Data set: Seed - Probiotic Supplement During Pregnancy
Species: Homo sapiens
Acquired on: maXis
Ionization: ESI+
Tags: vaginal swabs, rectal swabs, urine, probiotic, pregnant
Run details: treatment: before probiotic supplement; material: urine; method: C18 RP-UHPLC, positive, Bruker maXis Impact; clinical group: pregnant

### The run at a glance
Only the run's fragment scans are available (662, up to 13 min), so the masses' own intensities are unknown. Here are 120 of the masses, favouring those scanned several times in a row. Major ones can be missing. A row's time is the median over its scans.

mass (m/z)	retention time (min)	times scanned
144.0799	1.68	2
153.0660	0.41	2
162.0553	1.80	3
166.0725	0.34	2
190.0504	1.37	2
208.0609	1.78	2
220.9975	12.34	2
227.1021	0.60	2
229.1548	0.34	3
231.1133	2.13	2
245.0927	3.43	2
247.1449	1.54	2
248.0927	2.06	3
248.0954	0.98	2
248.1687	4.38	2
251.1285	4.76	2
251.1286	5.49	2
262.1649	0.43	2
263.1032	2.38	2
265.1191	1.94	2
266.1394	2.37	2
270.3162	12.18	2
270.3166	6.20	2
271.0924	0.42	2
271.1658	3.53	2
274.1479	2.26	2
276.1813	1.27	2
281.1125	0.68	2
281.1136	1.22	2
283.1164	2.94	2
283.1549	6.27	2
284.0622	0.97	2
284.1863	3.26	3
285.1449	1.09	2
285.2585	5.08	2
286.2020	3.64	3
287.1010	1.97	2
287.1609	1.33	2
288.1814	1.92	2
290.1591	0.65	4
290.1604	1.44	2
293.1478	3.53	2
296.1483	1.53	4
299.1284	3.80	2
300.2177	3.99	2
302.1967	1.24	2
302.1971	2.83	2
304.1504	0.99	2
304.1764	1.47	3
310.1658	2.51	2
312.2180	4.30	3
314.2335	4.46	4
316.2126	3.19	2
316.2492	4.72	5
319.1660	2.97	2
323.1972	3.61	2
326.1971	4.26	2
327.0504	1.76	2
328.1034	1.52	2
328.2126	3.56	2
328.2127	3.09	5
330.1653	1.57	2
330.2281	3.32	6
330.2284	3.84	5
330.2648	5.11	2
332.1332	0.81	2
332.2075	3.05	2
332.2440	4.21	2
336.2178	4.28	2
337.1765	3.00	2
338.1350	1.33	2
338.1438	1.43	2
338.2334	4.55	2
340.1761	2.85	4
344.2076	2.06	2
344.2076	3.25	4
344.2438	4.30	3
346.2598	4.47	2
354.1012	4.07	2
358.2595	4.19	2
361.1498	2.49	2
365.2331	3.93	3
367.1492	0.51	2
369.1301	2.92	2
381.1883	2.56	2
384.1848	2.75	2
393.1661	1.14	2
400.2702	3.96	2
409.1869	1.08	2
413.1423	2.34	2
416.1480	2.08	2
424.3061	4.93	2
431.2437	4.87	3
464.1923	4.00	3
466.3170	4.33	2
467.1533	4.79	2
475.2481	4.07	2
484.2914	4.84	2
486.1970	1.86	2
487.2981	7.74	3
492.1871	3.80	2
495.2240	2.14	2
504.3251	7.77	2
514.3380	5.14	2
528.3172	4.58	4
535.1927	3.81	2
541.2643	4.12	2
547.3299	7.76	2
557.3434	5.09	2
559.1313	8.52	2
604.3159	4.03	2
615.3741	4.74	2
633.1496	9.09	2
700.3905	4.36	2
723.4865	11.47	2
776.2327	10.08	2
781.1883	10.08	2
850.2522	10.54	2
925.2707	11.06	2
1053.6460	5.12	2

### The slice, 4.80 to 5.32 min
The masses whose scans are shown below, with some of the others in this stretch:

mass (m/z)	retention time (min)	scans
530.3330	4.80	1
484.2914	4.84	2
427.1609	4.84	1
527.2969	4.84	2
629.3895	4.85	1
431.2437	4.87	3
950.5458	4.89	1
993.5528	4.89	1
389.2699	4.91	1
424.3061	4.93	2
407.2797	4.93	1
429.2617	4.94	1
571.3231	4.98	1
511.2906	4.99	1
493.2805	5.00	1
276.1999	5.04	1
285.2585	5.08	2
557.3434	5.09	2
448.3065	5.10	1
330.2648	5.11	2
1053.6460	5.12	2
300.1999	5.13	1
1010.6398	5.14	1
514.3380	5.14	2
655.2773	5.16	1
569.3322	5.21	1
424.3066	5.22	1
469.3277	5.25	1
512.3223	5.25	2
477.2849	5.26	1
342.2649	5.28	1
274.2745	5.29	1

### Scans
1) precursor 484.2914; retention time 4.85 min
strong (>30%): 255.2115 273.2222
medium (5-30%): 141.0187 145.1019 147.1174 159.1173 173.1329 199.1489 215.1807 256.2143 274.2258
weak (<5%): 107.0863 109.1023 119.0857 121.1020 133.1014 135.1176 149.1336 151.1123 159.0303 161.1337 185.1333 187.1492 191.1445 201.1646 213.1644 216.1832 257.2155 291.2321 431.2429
[M+NH4]+ of C25H38O8; probably Androsterone glucuronide, CC12CCC3C(CCC4CC(OC5OC(C(=O)O)C(O)C(O)C5O)CCC43C)C1CCC2=O or a near isomer. Estimated probability 0.75. Class: Steroids and steroid derivatives.
Peak formulas, by exact mass:
  m/z 291.2321 C19H31O2+ (loss of C6H11NO6)
  m/z 273.2222 C19H29O+
  m/z 255.2115 C19H27+
  m/z 215.1807 C16H23+
  m/z 199.1489 C15H19+
  m/z 173.1329 C13H17+
  m/z 161.1337 C12H17+
  m/z 159.1173 C12H15+
  m/z 147.1174 C11H15+
  m/z 145.1019 C11H13+
  m/z 141.0187 C6H5O4+
  m/z 135.1176 C10H15+

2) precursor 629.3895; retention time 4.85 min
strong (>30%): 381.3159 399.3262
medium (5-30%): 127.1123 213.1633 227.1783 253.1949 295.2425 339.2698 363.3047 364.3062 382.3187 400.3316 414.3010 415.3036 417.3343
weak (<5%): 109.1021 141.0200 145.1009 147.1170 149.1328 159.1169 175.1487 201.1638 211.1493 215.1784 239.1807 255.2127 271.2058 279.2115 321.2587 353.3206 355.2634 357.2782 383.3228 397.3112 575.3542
Ion formula probably C33H57O11+. Much of the strong signal is not assigned to this ion.

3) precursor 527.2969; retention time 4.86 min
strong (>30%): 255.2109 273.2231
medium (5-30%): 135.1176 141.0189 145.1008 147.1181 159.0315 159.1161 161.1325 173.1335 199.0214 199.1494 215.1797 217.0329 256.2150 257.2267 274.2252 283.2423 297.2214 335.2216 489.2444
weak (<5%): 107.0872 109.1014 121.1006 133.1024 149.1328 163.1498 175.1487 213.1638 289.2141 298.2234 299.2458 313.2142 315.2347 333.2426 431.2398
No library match. Candidate ion formulas, none certain: C26H43N2O9+ 0.31. Low-mass fragments fit 173.1335 C13H17+, 161.1325 C12H17+, 141.0189 C6H5O4+, 135.1176 C10H15+.

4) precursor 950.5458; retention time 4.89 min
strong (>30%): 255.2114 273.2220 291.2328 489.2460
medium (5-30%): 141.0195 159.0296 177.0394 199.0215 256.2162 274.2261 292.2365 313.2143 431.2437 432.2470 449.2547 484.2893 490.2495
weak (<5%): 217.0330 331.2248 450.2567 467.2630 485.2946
Comes out with scan 1, and the two masses fit one molecule, C25H38O8, as [M+NH4]+ there and [2M+NH4]+ here. [2M+NH4]+ of C25H38O8; a weak lead is Androsterone glucuronide, CC12CCC3C(CCC4CC(OC5OC(C(=O)O)C(O)C(O)C5O)CCC43C)C1CCC2=O or something close to it. Another ion of the same compound would help confirm this. Estimated probability 0.61.
Peak formulas, by exact mass:
  m/z 489.2460 C37H31N+•
  m/z 449.2547 C25H37O7+
  m/z 431.2437 C25H35O6+
  m/z 291.2328 C19H31O2+
  m/z 273.2220 C19H29O+
  m/z 255.2114 C19H27+
  m/z 177.0394 C6H9O6+
  m/z 159.0296 C6H7O5+
  m/z 141.0195 C6H5O4+

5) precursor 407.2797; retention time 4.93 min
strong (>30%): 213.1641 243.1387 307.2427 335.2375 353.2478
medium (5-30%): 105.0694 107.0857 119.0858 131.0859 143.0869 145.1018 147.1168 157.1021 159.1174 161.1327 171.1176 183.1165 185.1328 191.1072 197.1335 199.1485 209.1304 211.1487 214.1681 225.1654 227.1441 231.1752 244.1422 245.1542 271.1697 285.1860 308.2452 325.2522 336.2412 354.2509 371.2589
Neutral formula C24H38O5 ([M+H]+); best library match 3-alpha-7-beta-12-keto, SMILES CC(CCC(=O)O)C1CCC2C3C(O)CC4CC(O)CCC4(C)C3CC(=O)C12C. Compound class: Steroids and steroid derivatives.
Peak formulas, by exact mass:
  m/z 371.2589 C24H35O3+ (loss of 2 H2O)
  m/z 353.2478 C24H33O2+ (loss of 3 H2O)
  m/z 335.2375 C24H31O+
  m/z 325.2522 C23H33O+
  m/z 307.2427 C23H31+
  m/z 245.1542 C16H21O2+ (loss of C8H18O3)
  m/z 231.1752 C16H23O+ (loss of C8H16O4)
  m/z 213.1641 C16H21+ (loss of C8H18O5)
  m/z 211.1487 C16H19+
  m/z 199.1485 C15H19+
  m/z 197.1335 C15H17+
  m/z 191.1072 C12H15O2+
  m/z 185.1328 C14H17+
  m/z 183.1165 C14H15+
  m/z 171.1176 C13H15+
  m/z 161.1327 C12H17+
  m/z 159.1174 C12H15+
  m/z 157.1021 C12H13+
  m/z 147.1168 C11H15+
  m/z 145.1018 C11H13+
  m/z 143.0869 C11H11+
  m/z 131.0859 C10H11+
  m/z 119.0858 C9H11+
  m/z 107.0857 C8H11+
  m/z 105.0694 C8H9+

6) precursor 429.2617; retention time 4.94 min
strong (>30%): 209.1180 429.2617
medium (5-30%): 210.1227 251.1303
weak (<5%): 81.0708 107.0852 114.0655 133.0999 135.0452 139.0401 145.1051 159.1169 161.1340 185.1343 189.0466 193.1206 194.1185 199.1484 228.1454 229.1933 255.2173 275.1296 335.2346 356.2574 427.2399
Comes out with scan 5, and together they fit one molecule, C24H38O5, as [M+H]+ there and [M+Na]+ here. So this ion is probably C24H38NaO5+.
Peak formulas, by exact mass:
  m/z 429.2617 precursor
  m/z 335.2346 C22H32NaO+ (loss of C2H6O4)
  m/z 275.1296 C16H19O4+
  m/z 209.1180 C12H17O3+
  m/z 199.1484 C15H19+
  m/z 193.1206 C10H18NaO2+
  m/z 159.1169 C12H15+
  m/z 139.0401 C7H7O3+
  m/z 135.0452 C8H7O2+
  m/z 107.0852 C8H11+
  m/z 81.0708 C6H9+

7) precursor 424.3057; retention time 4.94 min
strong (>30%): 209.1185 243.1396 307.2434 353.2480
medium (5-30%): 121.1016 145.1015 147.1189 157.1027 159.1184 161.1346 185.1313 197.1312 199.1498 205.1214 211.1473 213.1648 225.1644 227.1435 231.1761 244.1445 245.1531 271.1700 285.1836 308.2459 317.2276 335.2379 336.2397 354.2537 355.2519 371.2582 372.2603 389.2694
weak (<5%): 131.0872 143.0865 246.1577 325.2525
Comes out with scan 5, and the two masses fit one molecule, C24H38O5, as [M+H]+ there and [M+NH4]+ here. Likely 3-alpha-7-beta-12-keto, CC(CCC(=O)O)C1CCC2C3C(O)CC4CC(O)CCC4(C)C3CC(=O)C12C (C24H38O5, [M+NH4]+). Estimated probability 0.78. Class: Steroids and steroid derivatives.
Peak formulas, by exact mass:
  m/z 389.2694 C24H37O4+ (loss of H2O + NH3)
  m/z 371.2582 C24H35O3+ (loss of 2 H2O + NH3)
  m/z 353.2480 C24H33O2+
  m/z 335.2379 C24H31O+
  m/z 325.2525 C23H33O+
  m/z 307.2434 C23H31+
  m/z 227.1435 C16H19O+
  m/z 225.1644 C17H21+
  m/z 213.1648 C16H21+
  m/z 209.1185 C12H17O3+
  m/z 145.1015 C11H13+
  m/z 143.0865 C11H11+
  m/z 121.1016 C9H13+
Ranked candidates for C24H38O5 [M+NH4]+:
  78% 3-alpha-7-beta-12-keto, CC(CCC(=O)O)C1CCC2C3C(O)CC4CC(O)CCC4(C)C3CC(=O)C12C
  22% other

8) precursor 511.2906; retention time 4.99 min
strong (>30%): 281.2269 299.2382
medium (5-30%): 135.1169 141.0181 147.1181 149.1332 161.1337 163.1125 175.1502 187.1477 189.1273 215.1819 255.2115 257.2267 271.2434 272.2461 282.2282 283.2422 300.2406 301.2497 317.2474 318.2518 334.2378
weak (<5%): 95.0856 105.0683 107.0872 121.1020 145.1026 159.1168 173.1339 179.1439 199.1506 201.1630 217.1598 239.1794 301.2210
[M+H]+ of C27H42O9; a weak lead is 17alpha-hydroxypregnanolone glucuronide, CC(=O)C1(O)CCC2C3CCC4CC(OC5OC(C(=O)O)C(O)C(O)C5O)CCC4(C)C3CCC21C or something close to it. Estimated probability 0.51. Class: Steroids and steroid derivatives.
Peak formulas, by exact mass:
  m/z 317.2474 C21H33O2+ (loss of C6H10O7)
  m/z 299.2382 C21H31O+
  m/z 283.2422 C21H31+
  m/z 281.2269 C21H29+
  m/z 271.2434 C20H31+
  m/z 257.2267 C19H29+
  m/z 255.2115 C19H27+
  m/z 217.1598 C15H21O+
  m/z 189.1273 C13H17O+
  m/z 179.1439 C12H19O+
  m/z 173.1339 C13H17+
  m/z 163.1125 C11H15O+
  m/z 161.1337 C12H17+
  m/z 159.1168 C12H15+
  m/z 149.1332 C11H17+
  m/z 147.1181 C11H15+
  m/z 145.1026 C11H13+
  m/z 141.0181 C6H5O4+
  m/z 135.1169 C10H15+
  m/z 121.1020 C9H13+
Ranked candidates for C27H42O9 [M+H]+:
  41% 17alpha-hydroxypregnanolone glucuronide, CC(=O)C1(O)CCC2C3CCC4CC(OC5OC(C(=O)O)C(O)C(O)C5O)CCC4(C)C3CCC21C
  6% CC12CCC(O)CC1CCC1C2CCC2(C)C(C(=O)COC3OC(C(=O)O)C(O)C(O)C3O)CCC12
  53% other

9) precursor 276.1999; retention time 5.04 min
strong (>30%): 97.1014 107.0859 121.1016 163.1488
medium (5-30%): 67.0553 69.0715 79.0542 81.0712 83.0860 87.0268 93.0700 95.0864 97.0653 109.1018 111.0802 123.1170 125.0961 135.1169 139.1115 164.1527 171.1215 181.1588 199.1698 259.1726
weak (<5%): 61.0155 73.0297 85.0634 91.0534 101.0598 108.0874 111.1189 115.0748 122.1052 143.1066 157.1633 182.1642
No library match. Candidate ion formulas, none certain: C14H30NO2S+ 0.85. Top candidate: [M+H]+ of C14H29NO2S. Assuming C14H30NO2S+: assigned product ions: 259.1726 C14H27O2S+, 199.1698 C12H23O2+, 181.1588 C12H21O+, 171.1215 C10H19S+, 163.1488 C12H19+, 139.1115 C9H15O+, 135.1169 C10H15+, 125.0961 C8H13O+, 123.1170 C9H15+, 121.1016 C9H13+, 111.0802 C7H11O+, 109.1018 C8H13+, 107.0859 C8H11+, 97.1014 C7H13+, 97.0653 C6H9O+, 95.0864 C7H11+, 93.0700 C7H9+, 87.0268 C4H7S+, 83.0860 C6H11+, 79.0542 C6H7+, 67.0553 C5H7+. Mass differences fit NH3 to 259.1726.

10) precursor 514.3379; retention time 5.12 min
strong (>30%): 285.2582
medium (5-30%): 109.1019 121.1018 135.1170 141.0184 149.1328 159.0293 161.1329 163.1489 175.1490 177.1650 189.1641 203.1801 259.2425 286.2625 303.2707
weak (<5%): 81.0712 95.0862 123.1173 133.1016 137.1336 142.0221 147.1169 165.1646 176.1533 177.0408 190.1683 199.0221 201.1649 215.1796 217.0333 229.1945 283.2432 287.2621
[M+NH4]+ of C27H44O8; a weak lead is Pregnanediol glucuronide, CC(O)C1CCC2C3CCC4CC(OC5OC(C(=O)O)C(O)C(O)C5O)CCC4(C)C3CCC12C or something close to it. Estimated probability 0.57. Class: Steroids and steroid derivatives.
Peak formulas, by exact mass:
  m/z 285.2582 C21H33+
  m/z 259.2425 C19H31+
  m/z 215.1796 C16H23+
  m/z 203.1801 C15H23+
  m/z 189.1641 C14H21+
  m/z 177.1650 C13H21+
  m/z 175.1490 C13H19+
  m/z 163.1489 C12H19+
  m/z 161.1329 C12H17+
  m/z 159.0293 C6H7O5+
  m/z 149.1328 C11H17+
  m/z 141.0184 C6H5O4+
  m/z 135.1170 C10H15+
  m/z 123.1173 C9H15+
  m/z 121.1018 C9H13+
  m/z 109.1019 C8H13+
  m/z 95.0862 C7H11+

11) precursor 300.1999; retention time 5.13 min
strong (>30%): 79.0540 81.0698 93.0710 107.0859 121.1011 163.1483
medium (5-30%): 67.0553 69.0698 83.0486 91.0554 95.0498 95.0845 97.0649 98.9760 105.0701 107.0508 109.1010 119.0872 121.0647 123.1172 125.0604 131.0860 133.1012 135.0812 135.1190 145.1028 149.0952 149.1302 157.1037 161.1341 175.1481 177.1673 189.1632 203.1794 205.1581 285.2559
Ion formula probably C16H30NO2S+. Estimated probability 0.65.
Peak formulas, by exact mass:
  m/z 203.1794 C15H23+
  m/z 175.1481 C13H19+
  m/z 163.1483 C12H19+ (loss of C4H11NO2S)
  m/z 135.0812 C9H11O+
  m/z 133.1012 C10H13+
  m/z 131.0860 C10H11+
  m/z 125.0604 C7H9O2+ (loss of C9H21NS)
  m/z 123.1172 C9H15+ (loss of C7H15NO2S)
  m/z 121.1011 C9H13+ (loss of C7H17NO2S)
  m/z 121.0647 C8H9O+
  m/z 109.1010 C8H13+ (loss of C8H17NO2S)
  m/z 107.0859 C8H11+ (loss of C8H19NO2S)
  m/z 105.0701 C8H9+
  m/z 97.0649 C6H9O+
  m/z 95.0498 C6H7O+
  m/z 93.0710 C7H9+
  m/z 91.0554 C7H7+
  m/z 83.0486 C5H7O+
  m/z 81.0698 C6H9+
  m/z 79.0540 C6H7+
  m/z 69.0698 C5H9+
  m/z 67.0553 C5H7+

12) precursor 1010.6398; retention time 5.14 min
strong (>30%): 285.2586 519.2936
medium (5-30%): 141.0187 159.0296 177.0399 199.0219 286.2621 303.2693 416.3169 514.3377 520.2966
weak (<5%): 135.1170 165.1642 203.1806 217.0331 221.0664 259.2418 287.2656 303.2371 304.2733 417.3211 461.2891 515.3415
Comes out with scan 10, and the two masses fit one molecule, C27H44O8, as [M+NH4]+ there and [2M+NH4]+ here. That would make the ion C54H92NO16+.
Peak formulas, by exact mass:
  m/z 519.2936 C39H37N+•
  m/z 514.3377 C27H48NO8+
  m/z 416.3169 C26H42NO3+
  m/z 303.2693 C21H35O+
  m/z 285.2586 C21H33+
  m/z 177.0399 C6H9O6+
  m/z 159.0296 C6H7O5+
  m/z 141.0187 C6H5O4+

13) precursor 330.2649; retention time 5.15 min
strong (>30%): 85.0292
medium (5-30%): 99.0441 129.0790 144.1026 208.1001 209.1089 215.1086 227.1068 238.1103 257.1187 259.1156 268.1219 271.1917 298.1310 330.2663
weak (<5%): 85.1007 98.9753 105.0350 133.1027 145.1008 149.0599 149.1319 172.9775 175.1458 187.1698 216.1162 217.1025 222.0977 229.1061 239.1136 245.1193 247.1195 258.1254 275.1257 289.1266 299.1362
Fragments are those of a acylcarnitine. Mass fits CAR 11:0, C18H35NO4, as [M+H]+.
Peak formulas, by exact mass:
  m/z 330.2663 precursor
  m/z 271.1917 C15H27O4+ (loss of C3H9N)
  m/z 144.1026 C7H14NO2+ (loss of C11H22O2)
  m/z 99.0441 C5H7O2+
  m/z 85.0292 C4H5O2+

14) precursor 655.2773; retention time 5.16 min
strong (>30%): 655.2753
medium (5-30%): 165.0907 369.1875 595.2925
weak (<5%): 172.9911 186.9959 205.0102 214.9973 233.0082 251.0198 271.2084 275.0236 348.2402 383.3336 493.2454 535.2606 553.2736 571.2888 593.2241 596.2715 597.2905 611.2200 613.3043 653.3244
The ion is C36H39N4O8+. Estimated probability 0.92.
Peak formulas, by exact mass:
  m/z 655.2753 precursor
  m/z 553.2736 C34H37N2O5+ (loss of C2H2N2O3)
  m/z 535.2606 C34H35N2O4+ (loss of C2H4N2O4)
  m/z 493.2454 C27H33N4O5+ (loss of C9H6O3)
  m/z 369.1875 C26H25O2+
  m/z 205.0102 C5H5N2O7+
  m/z 165.0907 C10H13O2+

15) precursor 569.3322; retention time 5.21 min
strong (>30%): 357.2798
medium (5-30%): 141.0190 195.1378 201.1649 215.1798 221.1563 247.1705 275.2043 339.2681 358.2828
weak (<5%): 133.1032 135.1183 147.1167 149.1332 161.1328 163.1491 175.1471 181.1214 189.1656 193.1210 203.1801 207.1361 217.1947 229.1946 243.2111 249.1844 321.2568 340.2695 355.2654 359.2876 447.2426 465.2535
[M+H]+, C30H48O10, O=C(O)C1OC(OC2CCC3(C)C(C2)CC(O)C2C3CCC3(C)C(C(C)CCC(=O)O)CCC23)C(O)C(O)C1O, 23-carboxy-7-hydroxy-24-norcholan-3-yl b-D-glucopyranosiduronic acid [level 2] Alternative with the same formula: CC(CCC(=O)O)C1CCC2C3CCC4CC(OC5OC(C(=O)O)C(O)C(O)C5O)CCC4(C)C3CC(O)C12C. Compound class: Lipids and lipid-like molecules > Steroids and steroid derivatives.
Peak formulas, by exact mass:
  m/z 357.2798 C24H37O2+
  m/z 355.2654 C24H35O2+
  m/z 339.2681 C24H35O+
  m/z 247.1705 C16H23O2+
  m/z 243.2111 C18H27+
  m/z 215.1798 C16H23+
  m/z 203.1801 C15H23+
  m/z 201.1649 C15H21+
  m/z 195.1378 C12H19O2+
  m/z 163.1491 C12H19+
  m/z 161.1328 C12H17+
  m/z 149.1332 C11H17+
  m/z 147.1167 C11H15+
  m/z 141.0190 C6H5O4+

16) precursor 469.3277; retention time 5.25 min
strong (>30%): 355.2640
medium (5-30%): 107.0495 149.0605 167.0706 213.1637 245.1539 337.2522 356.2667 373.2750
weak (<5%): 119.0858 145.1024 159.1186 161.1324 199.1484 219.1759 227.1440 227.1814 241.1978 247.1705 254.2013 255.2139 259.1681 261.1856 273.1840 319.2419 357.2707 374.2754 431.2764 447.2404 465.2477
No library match. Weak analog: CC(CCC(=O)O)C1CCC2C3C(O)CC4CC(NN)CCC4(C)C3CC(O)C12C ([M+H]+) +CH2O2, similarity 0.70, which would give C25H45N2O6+. Candidate ion formulas, none certain: C25H45N2O6+ 0.57. Assuming C25H45N2O6+: assigned ions: 373.2750 C24H37O3+, 355.2640 C24H35O2+, 337.2522 C24H33O+, 261.1856 C17H25O2+, 245.1539 C16H21O2+, 213.1637 C16H21+, 199.1484 C15H19+, 167.0706 C9H11O3+, 149.0605 C9H9O2+, 107.0495 C7H7O+.

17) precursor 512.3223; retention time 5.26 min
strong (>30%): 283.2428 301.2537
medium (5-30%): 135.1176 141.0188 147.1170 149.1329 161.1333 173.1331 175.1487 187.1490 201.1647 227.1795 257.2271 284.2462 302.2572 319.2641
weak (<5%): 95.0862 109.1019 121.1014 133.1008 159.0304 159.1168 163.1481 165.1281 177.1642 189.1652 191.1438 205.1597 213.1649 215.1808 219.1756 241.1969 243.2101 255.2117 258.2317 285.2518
C27H46NO8+; most likely C27H42O8 as [M+NH4]+. No structure assigned. Estimated probability 0.97. Class: Steroids and steroid derivatives.
Peak formulas, by exact mass:
  m/z 319.2641 C21H35O2+ (loss of C6H11NO6)
  m/z 301.2537 C21H33O+
  m/z 283.2428 C21H31+
  m/z 257.2271 C19H29+
  m/z 227.1795 C17H23+
  m/z 201.1647 C15H21+
  m/z 189.1652 C14H21+
  m/z 187.1490 C14H19+
  m/z 175.1487 C13H19+
  m/z 173.1331 C13H17+
  m/z 163.1481 C12H19+
  m/z 161.1333 C12H17+
  m/z 149.1329 C11H17+
  m/z 147.1170 C11H15+
  m/z 141.0188 C6H5O4+
  m/z 135.1176 C10H15+
  m/z 121.1014 C9H13+
Ranked candidates for C27H42O8 [M+NH4]+:
  19% CC(=O)C1CCC2C3CCC4CC(OC5OC(C(=O)O)C(O)C(O)C5O)CCC4(C)C3CCC12C (in silico)
  81% other

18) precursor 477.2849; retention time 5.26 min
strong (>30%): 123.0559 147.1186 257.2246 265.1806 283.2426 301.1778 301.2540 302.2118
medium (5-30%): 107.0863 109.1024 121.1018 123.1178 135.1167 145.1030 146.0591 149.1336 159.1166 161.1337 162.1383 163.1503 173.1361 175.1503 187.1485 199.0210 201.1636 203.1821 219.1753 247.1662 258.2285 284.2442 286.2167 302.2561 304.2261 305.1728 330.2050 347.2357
Ion formula probably C27H41O7+.

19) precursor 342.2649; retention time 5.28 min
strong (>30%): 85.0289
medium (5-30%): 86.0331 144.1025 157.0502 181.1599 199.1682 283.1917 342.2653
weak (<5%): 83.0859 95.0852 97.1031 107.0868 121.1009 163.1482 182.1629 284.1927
Fragments are those of a acylcarnitine. Mass fits CAR 12:1, C19H35NO4, as [M+H]+. Double-bond position and branching are not determined.
Peak formulas, by exact mass:
  m/z 342.2653 precursor
  m/z 283.1917 C16H27O4+ (loss of C3H9N)
  m/z 181.1599 C12H21O+ (loss of C7H15NO3)
  m/z 163.1482 C12H19+ (loss of C7H17NO4)
  m/z 157.0502 C7H9O4+ (loss of C12H27N)
  m/z 144.1025 C7H14NO2+ (loss of C12H22O2)
  m/z 85.0289 C4H5O2+

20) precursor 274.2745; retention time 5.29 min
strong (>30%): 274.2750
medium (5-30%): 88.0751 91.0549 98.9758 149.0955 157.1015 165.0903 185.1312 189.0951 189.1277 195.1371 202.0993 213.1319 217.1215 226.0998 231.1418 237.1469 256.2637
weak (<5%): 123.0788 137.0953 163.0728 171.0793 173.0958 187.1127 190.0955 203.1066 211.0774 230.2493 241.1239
The ion is C16H36NO2+.

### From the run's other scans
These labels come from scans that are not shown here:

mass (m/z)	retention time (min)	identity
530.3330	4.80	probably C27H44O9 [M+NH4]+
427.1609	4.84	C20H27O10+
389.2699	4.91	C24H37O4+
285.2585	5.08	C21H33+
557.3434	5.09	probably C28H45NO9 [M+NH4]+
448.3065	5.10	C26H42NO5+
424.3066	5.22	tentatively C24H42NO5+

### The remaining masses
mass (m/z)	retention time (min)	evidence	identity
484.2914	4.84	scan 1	likely Androsterone glucuronide or an isomer, C25H38O8 [M+NH4]+
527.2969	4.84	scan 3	unassigned
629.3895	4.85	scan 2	tentatively C33H57O11+ (the spectrum may be mixed)
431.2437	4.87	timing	probably [M+H-2H2O]+ of the molecule that gives 484.2914 (likely Androsterone glucuronide or an isomer)
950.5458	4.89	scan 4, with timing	probably [2M+NH4]+ of the molecule that gives 484.2914 (likely Androsterone glucuronide or an isomer)
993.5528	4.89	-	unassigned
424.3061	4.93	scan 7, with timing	probably [M+NH4]+ of the molecule that gives 407.2797 (putatively 3-alpha-7-beta-12-keto)
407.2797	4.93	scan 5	putatively 3-alpha-7-beta-12-keto, C24H38O5 [M+H]+
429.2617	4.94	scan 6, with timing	probably [M+Na]+ of the molecule that gives 407.2797 (putatively 3-alpha-7-beta-12-keto)
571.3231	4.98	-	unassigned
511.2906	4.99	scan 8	tentatively 17alpha-hydroxypregnanolone glucuronide or an isomer, C27H42O9 [M+H]+
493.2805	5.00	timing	probably [M+H-H2O]+ of the molecule that gives 511.2906 (tentatively 17alpha-hydroxypregnanolone glucuronide or an isomer)
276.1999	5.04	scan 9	unassigned
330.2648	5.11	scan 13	CAR 11:0, C18H35NO4 [M+H]+
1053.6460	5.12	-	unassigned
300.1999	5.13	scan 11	tentatively C16H30NO2S+
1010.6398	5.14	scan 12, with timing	probably [2M+NH4]+ of the molecule that gives 514.3380 (tentatively Pregnanediol glucuronide or an isomer)
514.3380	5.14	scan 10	tentatively Pregnanediol glucuronide or an isomer, C27H44O8 [M+NH4]+
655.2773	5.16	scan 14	C36H39N4O8+
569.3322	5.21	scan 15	putatively 23-carboxy-7-hydroxy-24-norcholan-3-yl b-D-glucopyranosiduronic acid or an isomer, C30H48O10 [M+H]+
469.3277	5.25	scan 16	unassigned
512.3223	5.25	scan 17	probably C27H42O8 [M+NH4]+
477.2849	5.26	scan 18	tentatively C27H41O7+
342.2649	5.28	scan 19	CAR 12:1, C19H35NO4 [M+H]+
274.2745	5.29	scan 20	probably C16H36NO2+

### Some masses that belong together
- At 4.84 min, 3 masses probably come from one molecule, likely Androsterone glucuronide or an isomer (C25H38O8): 484.2914 [M+NH4]+, 431.2437 [M+H-2H2O]+ and 950.5458 [2M+NH4]+.
- At 4.93 min, 3 masses probably come from one molecule, putatively 3-alpha-7-beta-12-keto (C24H38O5): 407.2797 [M+H]+, 429.2617 [M+Na]+ and 424.3061 [M+NH4]+.
- At 4.99 min, 2 masses probably come from one molecule, tentatively 17alpha-hydroxypregnanolone glucuronide or an isomer (C27H42O9): 511.2906 [M+H]+ and 493.2805 [M+H-H2O]+.
- At 5.14 min, 2 masses probably come from one molecule, tentatively Pregnanediol glucuronide or an isomer (C27H44O8): 514.3380 [M+NH4]+ and 1010.6398 [2M+NH4]+.